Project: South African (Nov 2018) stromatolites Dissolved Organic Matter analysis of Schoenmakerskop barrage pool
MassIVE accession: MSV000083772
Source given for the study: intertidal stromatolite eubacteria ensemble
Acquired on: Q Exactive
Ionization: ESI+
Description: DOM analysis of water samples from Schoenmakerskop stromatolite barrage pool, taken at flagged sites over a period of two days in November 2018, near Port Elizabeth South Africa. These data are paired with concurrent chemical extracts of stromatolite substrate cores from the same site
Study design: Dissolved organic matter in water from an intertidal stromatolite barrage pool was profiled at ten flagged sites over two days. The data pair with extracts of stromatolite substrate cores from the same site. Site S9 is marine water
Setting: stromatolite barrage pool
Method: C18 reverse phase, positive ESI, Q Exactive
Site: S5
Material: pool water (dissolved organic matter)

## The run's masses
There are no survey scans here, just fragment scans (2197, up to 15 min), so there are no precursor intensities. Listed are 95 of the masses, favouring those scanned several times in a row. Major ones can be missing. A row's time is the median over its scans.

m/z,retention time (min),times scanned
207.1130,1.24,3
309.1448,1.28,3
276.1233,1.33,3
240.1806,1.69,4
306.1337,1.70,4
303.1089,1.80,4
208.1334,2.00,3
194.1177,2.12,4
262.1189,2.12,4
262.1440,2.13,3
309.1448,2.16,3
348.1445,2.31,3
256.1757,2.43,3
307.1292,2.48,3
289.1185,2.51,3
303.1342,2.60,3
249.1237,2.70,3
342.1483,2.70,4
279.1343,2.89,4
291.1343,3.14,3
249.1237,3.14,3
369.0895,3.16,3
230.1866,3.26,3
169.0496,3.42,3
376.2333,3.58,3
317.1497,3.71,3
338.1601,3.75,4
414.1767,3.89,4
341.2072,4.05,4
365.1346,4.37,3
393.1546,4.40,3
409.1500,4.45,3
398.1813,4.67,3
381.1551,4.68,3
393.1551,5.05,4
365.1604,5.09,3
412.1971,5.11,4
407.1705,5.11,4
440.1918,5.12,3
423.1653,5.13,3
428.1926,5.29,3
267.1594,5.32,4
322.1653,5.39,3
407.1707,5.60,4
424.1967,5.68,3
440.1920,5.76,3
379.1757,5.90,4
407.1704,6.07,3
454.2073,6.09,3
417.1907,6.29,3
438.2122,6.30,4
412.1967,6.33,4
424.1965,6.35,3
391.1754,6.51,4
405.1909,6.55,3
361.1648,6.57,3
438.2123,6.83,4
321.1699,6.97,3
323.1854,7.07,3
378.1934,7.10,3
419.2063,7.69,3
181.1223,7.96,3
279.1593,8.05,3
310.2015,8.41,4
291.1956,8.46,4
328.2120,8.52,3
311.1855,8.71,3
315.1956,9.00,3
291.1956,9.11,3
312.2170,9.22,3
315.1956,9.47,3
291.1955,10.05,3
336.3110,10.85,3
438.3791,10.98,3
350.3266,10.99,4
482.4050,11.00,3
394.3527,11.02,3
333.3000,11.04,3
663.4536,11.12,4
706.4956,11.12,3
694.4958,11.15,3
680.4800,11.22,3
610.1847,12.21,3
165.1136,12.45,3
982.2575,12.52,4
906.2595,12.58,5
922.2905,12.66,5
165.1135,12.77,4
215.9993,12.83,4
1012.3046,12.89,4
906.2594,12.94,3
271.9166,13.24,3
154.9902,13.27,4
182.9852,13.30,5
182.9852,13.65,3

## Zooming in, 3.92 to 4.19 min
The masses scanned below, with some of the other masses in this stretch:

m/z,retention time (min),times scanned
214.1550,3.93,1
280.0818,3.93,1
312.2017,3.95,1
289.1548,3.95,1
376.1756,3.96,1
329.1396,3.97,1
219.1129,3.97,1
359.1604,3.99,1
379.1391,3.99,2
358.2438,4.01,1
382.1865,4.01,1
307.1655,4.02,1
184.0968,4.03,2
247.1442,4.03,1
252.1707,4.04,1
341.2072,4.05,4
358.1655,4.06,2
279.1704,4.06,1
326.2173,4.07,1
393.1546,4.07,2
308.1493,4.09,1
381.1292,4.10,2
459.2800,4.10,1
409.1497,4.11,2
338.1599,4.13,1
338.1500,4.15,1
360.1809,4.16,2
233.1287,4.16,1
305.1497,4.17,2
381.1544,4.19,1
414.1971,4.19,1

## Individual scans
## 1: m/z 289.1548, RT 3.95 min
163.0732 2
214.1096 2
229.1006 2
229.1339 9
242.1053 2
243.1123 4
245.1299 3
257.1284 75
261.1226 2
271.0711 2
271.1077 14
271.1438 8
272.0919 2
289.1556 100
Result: [M+H]+ of C16H20N2O3; best candidate, uncertain: COC(=O)c1ccc(C)cc1C1=NC(C)(C(C)C)C(=O)N1. (p = 0.60).
Candidates for C16H20N2O3 [M+H]+, with the chance of each:
  COC(=O)c1ccc(C)cc1C1=NC(C)(C(C)C)C(=O)N1 (0.60)
  Imazamethabenz methyl (meta), COC(=O)c1cc(C)ccc1C1=NC(C)(C(C)C)C(=O)N1 (0.16)
  Rollipyrrole, C=CC1=C(C)C(=O)NC1(C=C1NC(=O)C(CC)=C1C)OC (0.06)
  CCC1=C(C)C(=O)NC1=Cc1[nH]c(C)c(C(=O)OC)c1C (0.04)
  not listed (0.14)
Peaks:
  229.1339 C14H17N2O+ (loss of C2H4O2)
  243.1123 C14H15N2O2+ (loss of C2H6O)
  257.1284 C15H17N2O2+ (loss of CH4O)
  271.1438 C16H19N2O2+ (loss of H2O)
  289.1556 precursor

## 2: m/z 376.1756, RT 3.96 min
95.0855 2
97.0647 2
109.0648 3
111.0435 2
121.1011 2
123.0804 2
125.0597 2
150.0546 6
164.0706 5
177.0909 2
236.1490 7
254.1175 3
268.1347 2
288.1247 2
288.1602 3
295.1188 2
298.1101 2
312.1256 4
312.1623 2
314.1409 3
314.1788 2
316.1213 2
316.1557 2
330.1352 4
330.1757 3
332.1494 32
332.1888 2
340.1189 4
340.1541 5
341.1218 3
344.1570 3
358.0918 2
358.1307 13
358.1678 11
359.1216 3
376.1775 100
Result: Tentative composition C20H26NO6+. (p = 0.65).
Peaks:
  95.0855 C7H11+
  97.0647 C6H9O+
  109.0648 C7H9O+
  111.0435 C6H7O2+
  125.0597 C7H9O2+
  150.0546 C8H8NO2+
  164.0706 C9H10NO2+
  177.0909 C11H13O2+ (loss of C9H13NO4)
  254.1175 C16H16NO2+ (loss of C4H10O4)
  288.1602 C17H22NO3+ (loss of C3H4O3)
  332.1494 C18H22NO5+ (loss of C2H4O)
  340.1541 C20H22NO4+ (loss of 2 H2O)
  376.1775 precursor

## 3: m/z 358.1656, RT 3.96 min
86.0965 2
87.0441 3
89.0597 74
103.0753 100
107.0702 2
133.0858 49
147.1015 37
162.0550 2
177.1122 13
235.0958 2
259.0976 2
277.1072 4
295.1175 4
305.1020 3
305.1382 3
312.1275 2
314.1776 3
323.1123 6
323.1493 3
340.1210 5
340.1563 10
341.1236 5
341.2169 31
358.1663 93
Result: Level 4: C20H24NO5+.
Peaks:
  103.0753 C5H11O2+
  147.1015 C7H15O3+
  277.1072 C15H17O5+ (loss of C5H7N)
  358.1663 precursor

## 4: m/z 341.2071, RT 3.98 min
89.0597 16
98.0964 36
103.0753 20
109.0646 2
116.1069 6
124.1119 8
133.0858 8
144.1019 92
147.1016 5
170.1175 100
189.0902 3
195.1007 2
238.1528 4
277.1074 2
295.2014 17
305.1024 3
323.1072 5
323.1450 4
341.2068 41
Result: [M+H]+ of C17H28N2O5: Perindoprilat, CCCC(NC(C)C(=O)N1C(C(=O)O)CC2CCCCC21)C(=O)O, or an isomer much like it. (p = 0.95). Class: Carboxylic acids and derivatives.
Peaks:
  98.0964 C6H12N+
  103.0753 C5H11O2+
  116.1069 C6H14NO+
  124.1119 C8H14N+
  144.1019 C7H14NO2+ (loss of C10H15NO3)
  147.1016 C7H15O3+ (loss of C10H14N2O2)
  170.1175 C9H16NO2+ (loss of C8H13NO3)
  295.2014 C16H27N2O3+ (loss of CH2O2)
  341.2068 precursor

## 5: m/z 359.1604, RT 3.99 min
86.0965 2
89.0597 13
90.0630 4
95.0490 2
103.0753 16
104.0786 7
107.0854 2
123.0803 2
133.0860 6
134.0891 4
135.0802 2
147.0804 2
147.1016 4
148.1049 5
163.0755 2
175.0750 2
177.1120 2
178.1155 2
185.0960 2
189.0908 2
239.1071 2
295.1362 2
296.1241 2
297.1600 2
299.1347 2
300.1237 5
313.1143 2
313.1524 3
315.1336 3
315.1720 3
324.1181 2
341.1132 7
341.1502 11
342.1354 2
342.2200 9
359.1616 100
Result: Ion C19H23N2O5+, likely [M+H]+ of C19H22N2O5; structure open. (p = 0.78).
Peaks:
  86.0965 C5H12N+
  95.0490 C6H7O+
  103.0753 C5H11O2+
  107.0854 C8H11+
  135.0802 C9H11O+
  147.0804 C10H11O+
  147.1016 C7H15O3+
  163.0755 C10H11O2+ (loss of C9H12N2O3)
  175.0750 C11H11O2+ (loss of C8H12N2O3)
  185.0960 C13H13O+ (loss of C6H10N2O4)
  189.0908 C12H13O2+ (loss of C7H10N2O3)
  239.1071 C16H15O2+ (loss of C3H8N2O3)
  297.1600 C18H21N2O2+ (loss of CH2O3)
  300.1237 C17H18NO4+ (loss of C2H5NO)
  315.1336 C17H19N2O4+ (loss of C2H4O)
  341.1502 C19H21N2O4+ (loss of H2O)
  359.1616 precursor

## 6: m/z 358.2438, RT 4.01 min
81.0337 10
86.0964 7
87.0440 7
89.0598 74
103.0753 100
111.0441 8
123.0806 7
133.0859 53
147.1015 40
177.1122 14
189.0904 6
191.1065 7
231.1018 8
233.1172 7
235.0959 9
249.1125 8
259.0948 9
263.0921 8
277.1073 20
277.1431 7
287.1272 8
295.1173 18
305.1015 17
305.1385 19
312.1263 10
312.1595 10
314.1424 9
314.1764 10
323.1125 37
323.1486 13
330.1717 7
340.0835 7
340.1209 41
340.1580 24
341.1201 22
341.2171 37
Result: Tentatively COCCOCCOCCOCCOCCOCCOCCO or a related isomer (C15H32O8, [M+NH4]+). (p = 0.51).
Candidates for C15H32O8 [M+NH4]+, with the chance of each:
  COCCOCCOCCOCCOCCOCCOCCO (0.40)
  not listed (0.60)
Peaks:
  81.0337 C5H5O+
  87.0440 C4H7O2+
  89.0598 C4H9O2+
  103.0753 C5H11O2+
  111.0441 C6H7O2+
  147.1015 C7H15O3+
  177.1122 C8H17O4+
  189.0904 C12H13O2+
  191.1065 C12H15O2+
  341.2171 C15H33O8+ (loss of NH3)

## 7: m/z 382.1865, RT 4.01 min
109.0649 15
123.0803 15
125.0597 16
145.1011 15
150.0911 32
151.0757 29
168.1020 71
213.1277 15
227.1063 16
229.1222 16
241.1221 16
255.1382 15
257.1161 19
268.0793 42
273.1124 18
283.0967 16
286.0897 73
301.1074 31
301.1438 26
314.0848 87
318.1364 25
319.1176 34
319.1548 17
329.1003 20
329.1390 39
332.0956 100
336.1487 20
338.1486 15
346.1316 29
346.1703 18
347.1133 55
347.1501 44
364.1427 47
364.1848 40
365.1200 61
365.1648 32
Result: Mass differences fit H2O + NH3 to 347.1501. Small ions: 168.1020 C9H14NO2+, 151.0757 C9H11O2+, 150.0911 C9H12NO+, 145.1011 C11H13+, 125.0597 C7H9O2+, 109.0649 C7H9O+.

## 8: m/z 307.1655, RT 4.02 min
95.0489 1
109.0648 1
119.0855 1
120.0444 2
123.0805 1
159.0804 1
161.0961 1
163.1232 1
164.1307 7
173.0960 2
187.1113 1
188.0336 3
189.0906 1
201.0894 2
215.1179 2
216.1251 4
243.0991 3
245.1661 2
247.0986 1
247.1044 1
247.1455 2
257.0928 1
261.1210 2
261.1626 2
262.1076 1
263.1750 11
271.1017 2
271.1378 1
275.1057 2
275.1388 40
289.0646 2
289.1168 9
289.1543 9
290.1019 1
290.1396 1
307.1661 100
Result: Tentative composition C16H23N2O4+. (p = 0.82).
Peaks:
  120.0444 C7H6NO+ (loss of C9H17NO3)
  164.1307 C10H16N2+•
  173.0960 C12H13O+ (loss of C4H10N2O3)
  215.1179 C13H15N2O+ (loss of C3H8O3)
  216.1251 C13H16N2O+•
  263.1750 C15H23N2O2+ (loss of CO2)
  275.1388 C15H19N2O3+ (loss of CH4O)
  289.1543 C16H21N2O3+ (loss of H2O)
  307.1661 precursor

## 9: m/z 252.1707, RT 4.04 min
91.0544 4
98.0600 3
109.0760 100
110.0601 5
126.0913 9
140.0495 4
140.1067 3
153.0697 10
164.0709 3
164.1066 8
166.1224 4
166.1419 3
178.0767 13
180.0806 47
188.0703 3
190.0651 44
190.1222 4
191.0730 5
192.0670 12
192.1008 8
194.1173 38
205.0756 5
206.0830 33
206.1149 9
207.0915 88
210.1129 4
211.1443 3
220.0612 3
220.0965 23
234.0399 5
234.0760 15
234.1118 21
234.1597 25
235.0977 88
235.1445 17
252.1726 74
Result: Mass differences fit NH3 to 235.1445, H2O to 234.1597. Small ions: 164.1066 C10H14NO+, 126.0913 C7H12NO+, 109.0760 C6H9N2+.

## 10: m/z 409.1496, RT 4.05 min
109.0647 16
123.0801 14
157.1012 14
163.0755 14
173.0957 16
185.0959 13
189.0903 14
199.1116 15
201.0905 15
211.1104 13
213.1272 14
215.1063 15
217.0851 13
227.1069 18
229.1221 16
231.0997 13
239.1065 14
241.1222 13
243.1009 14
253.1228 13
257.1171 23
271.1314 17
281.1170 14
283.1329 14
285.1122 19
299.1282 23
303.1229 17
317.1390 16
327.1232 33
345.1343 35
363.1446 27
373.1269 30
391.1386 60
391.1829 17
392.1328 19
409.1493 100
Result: Likely Eurycomanone, C=C1C(O)C2(O)OCC34C(CC5C(C)=CC(=O)C(O)C5(C)C23)OC(=O)C(O)C14O or a close isomer (C20H24O9, [M+H]+). (p = 0.80).
Candidates for C20H24O9 [M+H]+, with the chance of each:
  Eurycomanone, C=C1C(O)C2(O)OCC34C(CC5C(C)=CC(=O)C(O)C5(C)C23)OC(=O)C(O)C14O (0.44)
  CC1=CC(=O)C(O)C2(C)C1CC1OC(=O)C(O)C3(O)C(C)C4(O)C(=O)OCC13C42 (0.18)
  CC1C(=O)OC2C(O)C34C5CC(C(C)(C)C)C36CC(=O)OC6OC4(C(=O)O5)C12O (0.10)
  not listed (0.28)
Peaks:
  109.0647 C7H9O+
  157.1012 C12H13+
  163.0755 C10H11O2+
  173.0957 C12H13O+
  185.0959 C13H13O+
  189.0903 C12H13O2+
  199.1116 C14H15O+
  201.0905 C13H13O2+
  213.1272 C15H17O+ (loss of C5H8O8)
  215.1063 C14H15O2+ (loss of C6H10O7)
  217.0851 C13H13O3+ (loss of C7H12O6)
  227.1069 C15H15O2+ (loss of C5H10O7)
  229.1221 C15H17O2+ (loss of C5H8O7)
  239.1065 C16H15O2+ (loss of C4H10O7)
  241.1222 C16H17O2+ (loss of C4H8O7)
  243.1009 C15H15O3+ (loss of C5H10O6)
  253.1228 C17H17O2+ (loss of C3H8O7)
  257.1171 C16H17O3+ (loss of C4H8O6)
  281.1170 C18H17O3+
  283.1329 C18H19O3+ (loss of C2H6O6)
  285.1122 C17H17O4+ (loss of C3H8O5)
  299.1282 C18H19O4+ (loss of C2H6O5)
  303.1229 C17H19O5+ (loss of C3H6O4)
  317.1390 C18H21O5+ (loss of C2H4O4)
  327.1232 C19H19O5+
  363.1446 C19H23O7+ (loss of CH2O2)
  373.1269 C20H21O7+ (loss of 2 H2O)
  391.1386 C20H23O8+ (loss of H2O)
  409.1493 precursor

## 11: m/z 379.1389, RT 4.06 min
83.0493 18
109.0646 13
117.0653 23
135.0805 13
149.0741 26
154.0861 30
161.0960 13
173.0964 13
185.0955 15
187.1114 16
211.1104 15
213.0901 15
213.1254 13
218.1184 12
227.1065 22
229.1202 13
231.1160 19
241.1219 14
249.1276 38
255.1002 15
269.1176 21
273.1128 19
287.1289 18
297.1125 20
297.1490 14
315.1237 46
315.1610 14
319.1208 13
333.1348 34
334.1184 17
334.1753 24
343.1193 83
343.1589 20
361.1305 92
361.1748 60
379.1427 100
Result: Tentative composition C19H23O8+. This ion alone may not settle the call.

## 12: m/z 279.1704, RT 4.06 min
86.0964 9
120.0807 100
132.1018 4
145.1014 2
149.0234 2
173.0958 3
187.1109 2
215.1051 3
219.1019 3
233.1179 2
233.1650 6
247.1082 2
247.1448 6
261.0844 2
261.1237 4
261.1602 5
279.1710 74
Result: Tentatively H-Phe-Leu-OH, CC(C)CC(NC(=O)C(N)Cc1ccccc1)C(=O)O or a related isomer (C15H22N2O3, [M+H]+). (p = 0.52). Class: Carboxylic acids and derivatives.
Peaks:
  86.0964 C5H12N+ (loss of C10H11NO3)
  120.0807 C8H10N+ (loss of C7H13NO3)
  233.1650 C14H21N2O+ (loss of CH2O2)
  247.1448 C14H19N2O2+ (loss of CH4O)
  261.1602 C15H21N2O2+ (loss of H2O)
  279.1710 precursor

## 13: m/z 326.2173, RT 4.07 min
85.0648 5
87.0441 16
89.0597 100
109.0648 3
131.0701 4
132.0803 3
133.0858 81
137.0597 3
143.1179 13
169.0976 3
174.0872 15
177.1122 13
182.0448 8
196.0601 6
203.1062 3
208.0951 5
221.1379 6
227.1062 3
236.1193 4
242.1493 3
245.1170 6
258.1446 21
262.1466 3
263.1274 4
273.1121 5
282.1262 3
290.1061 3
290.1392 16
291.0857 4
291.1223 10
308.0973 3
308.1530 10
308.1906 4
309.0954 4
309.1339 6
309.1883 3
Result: Small ions: 174.0872 C6H12N3O3+, 143.1179 C7H15N2O+, 89.0597 C4H9O2+, 87.0441 C4H7O2+, 85.0648 C5H9O+. Candidate ion formulas, none certain: C14H32NO7+, score 0.38.

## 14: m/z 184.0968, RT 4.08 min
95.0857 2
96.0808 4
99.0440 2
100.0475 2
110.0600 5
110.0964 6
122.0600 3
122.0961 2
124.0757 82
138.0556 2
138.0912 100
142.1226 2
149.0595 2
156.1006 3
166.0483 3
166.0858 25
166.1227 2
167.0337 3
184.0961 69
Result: Ion C9H14NO3+, likely [M+H]+ of C9H13NO3; structure open. (p = 0.88).
Candidates for C9H13NO3 [M+H]+, with the chance of each:
  CC1(C)OC(=O)C2C(=O)NCCC21 (0.07)
  O=C(O)CC12CCCN1C(=O)CC2 (in silico) (0.04)
  not listed (0.89)
Peaks:
  110.0600 C6H8NO+ (loss of C3H6O2)
  110.0964 C7H12N+ (loss of C2H2O3)
  124.0757 C7H10NO+ (loss of C2H4O2)
  138.0912 C8H12NO+ (loss of CH2O2)
  166.0858 C9H12NO2+ (loss of H2O)
  184.0961 precursor

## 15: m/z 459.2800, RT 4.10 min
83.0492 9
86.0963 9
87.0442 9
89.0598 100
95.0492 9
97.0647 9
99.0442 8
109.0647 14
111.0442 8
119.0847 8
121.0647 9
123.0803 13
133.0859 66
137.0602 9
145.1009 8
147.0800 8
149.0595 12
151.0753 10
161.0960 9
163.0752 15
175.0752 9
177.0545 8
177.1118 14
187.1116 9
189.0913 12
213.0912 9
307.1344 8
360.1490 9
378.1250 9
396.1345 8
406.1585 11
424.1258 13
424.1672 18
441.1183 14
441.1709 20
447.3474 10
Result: [M+H]+ of C20H42O11, probably decaethylene glycol, OCCOCCOCCOCCOCCOCCOCCOCCOCCOCCO. (p = 0.79). Class: Organooxygen compounds.
Candidates for C20H42O11 [M+H]+, with the chance of each:
  decaethylene glycol, OCCOCCOCCOCCOCCOCCOCCOCCOCCOCCO (0.79)
  not listed (0.21)
Peaks:
  83.0492 C5H7O+
  87.0442 C4H7O2+
  89.0598 C4H9O2+ from *CCOCCO
  95.0492 C6H7O+
  97.0647 C6H9O+
  99.0442 C5H7O2+
  109.0647 C7H9O+
  111.0442 C6H7O2+
  119.0847 C9H11+
  121.0647 C8H9O+
  137.0602 C8H9O2+
  145.1009 C11H13+
  147.0800 C10H11O+
  149.0595 C9H9O2+
  151.0753 C9H11O2+
  161.0960 C11H13O+
  163.0752 C10H11O2+
  175.0752 C11H11O2+
  177.0545 C10H9O3+
  177.1118 C8H17O4+ from *CCOCCOCCOCCO
  187.1116 C13H15O+
  189.0913 C12H13O2+
  213.0912 C14H13O2+

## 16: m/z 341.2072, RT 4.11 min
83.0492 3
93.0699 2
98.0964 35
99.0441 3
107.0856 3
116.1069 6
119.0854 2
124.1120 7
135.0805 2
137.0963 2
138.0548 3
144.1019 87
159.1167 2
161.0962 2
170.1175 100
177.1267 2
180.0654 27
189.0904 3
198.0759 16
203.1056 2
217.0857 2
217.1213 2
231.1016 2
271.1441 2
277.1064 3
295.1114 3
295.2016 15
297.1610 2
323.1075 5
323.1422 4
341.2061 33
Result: [M+H]+ of C17H28N2O5: Perindoprilat, CCCC(NC(C)C(=O)N1C(C(=O)O)CC2CCCCC21)C(=O)O, or an isomer much like it. (p = 0.94). Class: Carboxylic acids and derivatives.
Peaks:
  98.0964 C6H12N+
  116.1069 C6H14NO+
  124.1120 C8H14N+
  144.1019 C7H14NO2+ (loss of C10H15NO3)
  170.1175 C9H16NO2+ (loss of C8H13NO3)
  180.0654 C9H10NO3+ (loss of C8H19NO2)
  198.0759 C9H12NO4+ (loss of C8H17NO)
  295.2016 C16H27N2O3+ (loss of CH2O2)
  341.2061 precursor

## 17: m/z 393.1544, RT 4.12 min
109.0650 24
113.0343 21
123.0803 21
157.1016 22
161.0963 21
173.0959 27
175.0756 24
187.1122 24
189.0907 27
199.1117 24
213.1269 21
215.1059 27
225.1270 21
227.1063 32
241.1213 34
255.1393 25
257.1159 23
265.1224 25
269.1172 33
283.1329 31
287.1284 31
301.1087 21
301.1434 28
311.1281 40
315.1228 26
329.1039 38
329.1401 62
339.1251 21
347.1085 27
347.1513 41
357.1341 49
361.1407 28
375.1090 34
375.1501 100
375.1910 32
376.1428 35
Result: Mass differences fit 2 H2O to 357.1341. Small ions: 157.1016 C12H13+, 113.0343 C4H5N2O2+, 109.0650 C7H9O+.

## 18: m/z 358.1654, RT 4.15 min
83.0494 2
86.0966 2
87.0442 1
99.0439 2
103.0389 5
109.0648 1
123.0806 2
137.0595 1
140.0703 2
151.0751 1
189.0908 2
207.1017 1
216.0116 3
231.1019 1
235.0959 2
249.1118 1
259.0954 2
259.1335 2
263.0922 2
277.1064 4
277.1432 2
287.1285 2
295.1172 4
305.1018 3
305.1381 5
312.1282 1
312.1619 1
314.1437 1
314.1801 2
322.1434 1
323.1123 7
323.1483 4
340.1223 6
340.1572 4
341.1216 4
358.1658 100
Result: Likely metal adduct ion. (p = 0.54)

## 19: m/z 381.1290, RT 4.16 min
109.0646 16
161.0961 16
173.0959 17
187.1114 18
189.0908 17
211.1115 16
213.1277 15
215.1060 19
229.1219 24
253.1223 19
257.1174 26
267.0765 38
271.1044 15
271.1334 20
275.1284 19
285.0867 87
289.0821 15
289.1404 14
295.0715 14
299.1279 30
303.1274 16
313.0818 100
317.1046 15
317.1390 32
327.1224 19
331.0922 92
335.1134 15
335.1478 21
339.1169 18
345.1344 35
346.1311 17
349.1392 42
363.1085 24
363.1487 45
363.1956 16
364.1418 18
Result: Ion C17H21N2O8+, likely [M+H]+ of C17H20N2O8; structure open. A better scan would help confirm this. (p = 0.82).
Peaks:
  109.0646 C7H9O+
  161.0961 C11H13O+
  173.0959 C12H13O+
  187.1114 C13H15O+ (loss of C4H6N2O7)
  189.0908 C12H13O2+ (loss of C5H8N2O6)
  211.1115 C15H15O+ (loss of C2H6N2O7)
  213.1277 C15H17O+ (loss of C2H4N2O7)
  215.1060 C14H15O2+ (loss of C3H6N2O6)
  229.1219 C15H17O2+ (loss of C2H4N2O6)
  257.1174 C16H17O3+ (loss of CH4N2O5)
  267.0765 C15H11N2O3+
  271.1044 C12H17NO6+•
  275.1284 C16H19O4+ (loss of CH2N2O4)
  285.0867 C15H13N2O4+
  289.0821 C14H13N2O5+ (loss of C3H8O3)
  295.0715 C16H11N2O4+
  313.0818 C16H13N2O5+
  331.0922 C16H15N2O6+

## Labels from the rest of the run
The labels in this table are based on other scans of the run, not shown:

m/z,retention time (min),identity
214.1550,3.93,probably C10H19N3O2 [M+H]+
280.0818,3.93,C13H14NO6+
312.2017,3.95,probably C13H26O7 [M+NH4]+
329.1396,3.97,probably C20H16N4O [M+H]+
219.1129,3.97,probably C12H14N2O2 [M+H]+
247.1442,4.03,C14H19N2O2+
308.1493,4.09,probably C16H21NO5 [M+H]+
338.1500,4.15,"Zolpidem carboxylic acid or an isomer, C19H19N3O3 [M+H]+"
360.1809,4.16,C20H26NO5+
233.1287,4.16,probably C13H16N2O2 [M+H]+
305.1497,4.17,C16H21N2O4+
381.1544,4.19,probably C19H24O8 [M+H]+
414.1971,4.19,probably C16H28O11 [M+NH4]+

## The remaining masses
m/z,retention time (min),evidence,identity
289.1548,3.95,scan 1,"tentatively COC(=O)c1ccc(C)cc1C1=NC(C)(C(C)C)C(=O)N1, C16H20N2O3 [M+H]+"
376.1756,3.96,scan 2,tentatively C20H26NO6+
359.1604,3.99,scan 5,probably C19H22N2O5 [M+H]+
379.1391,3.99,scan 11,tentatively C19H23O8+
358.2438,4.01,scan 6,"tentatively COCCOCCOCCOCCOCCOCCOCCO or an isomer, C15H32O8 [M+NH4]+, usually a lab contaminant"
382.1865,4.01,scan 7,unlabelled
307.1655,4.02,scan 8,tentatively C16H23N2O4+
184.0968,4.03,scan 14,probably C9H13NO3 [M+H]+
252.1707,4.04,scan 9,unlabelled
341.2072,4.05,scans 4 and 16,"Perindoprilat or an isomer, C17H28N2O5 [M+H]+"
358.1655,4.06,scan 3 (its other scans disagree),C20H24NO5+
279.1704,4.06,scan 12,"tentatively H-Phe-Leu-OH or an isomer, C15H22N2O3 [M+H]+"
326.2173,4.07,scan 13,unlabelled
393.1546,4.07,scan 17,unlabelled
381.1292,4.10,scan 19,probably C17H20N2O8 [M+H]+
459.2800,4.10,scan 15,"likely decaethylene glycol, C20H42O11 [M+H]+, usually a lab contaminant"
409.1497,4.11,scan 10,"likely Eurycomanone or an isomer, C20H24O9 [M+H]+"
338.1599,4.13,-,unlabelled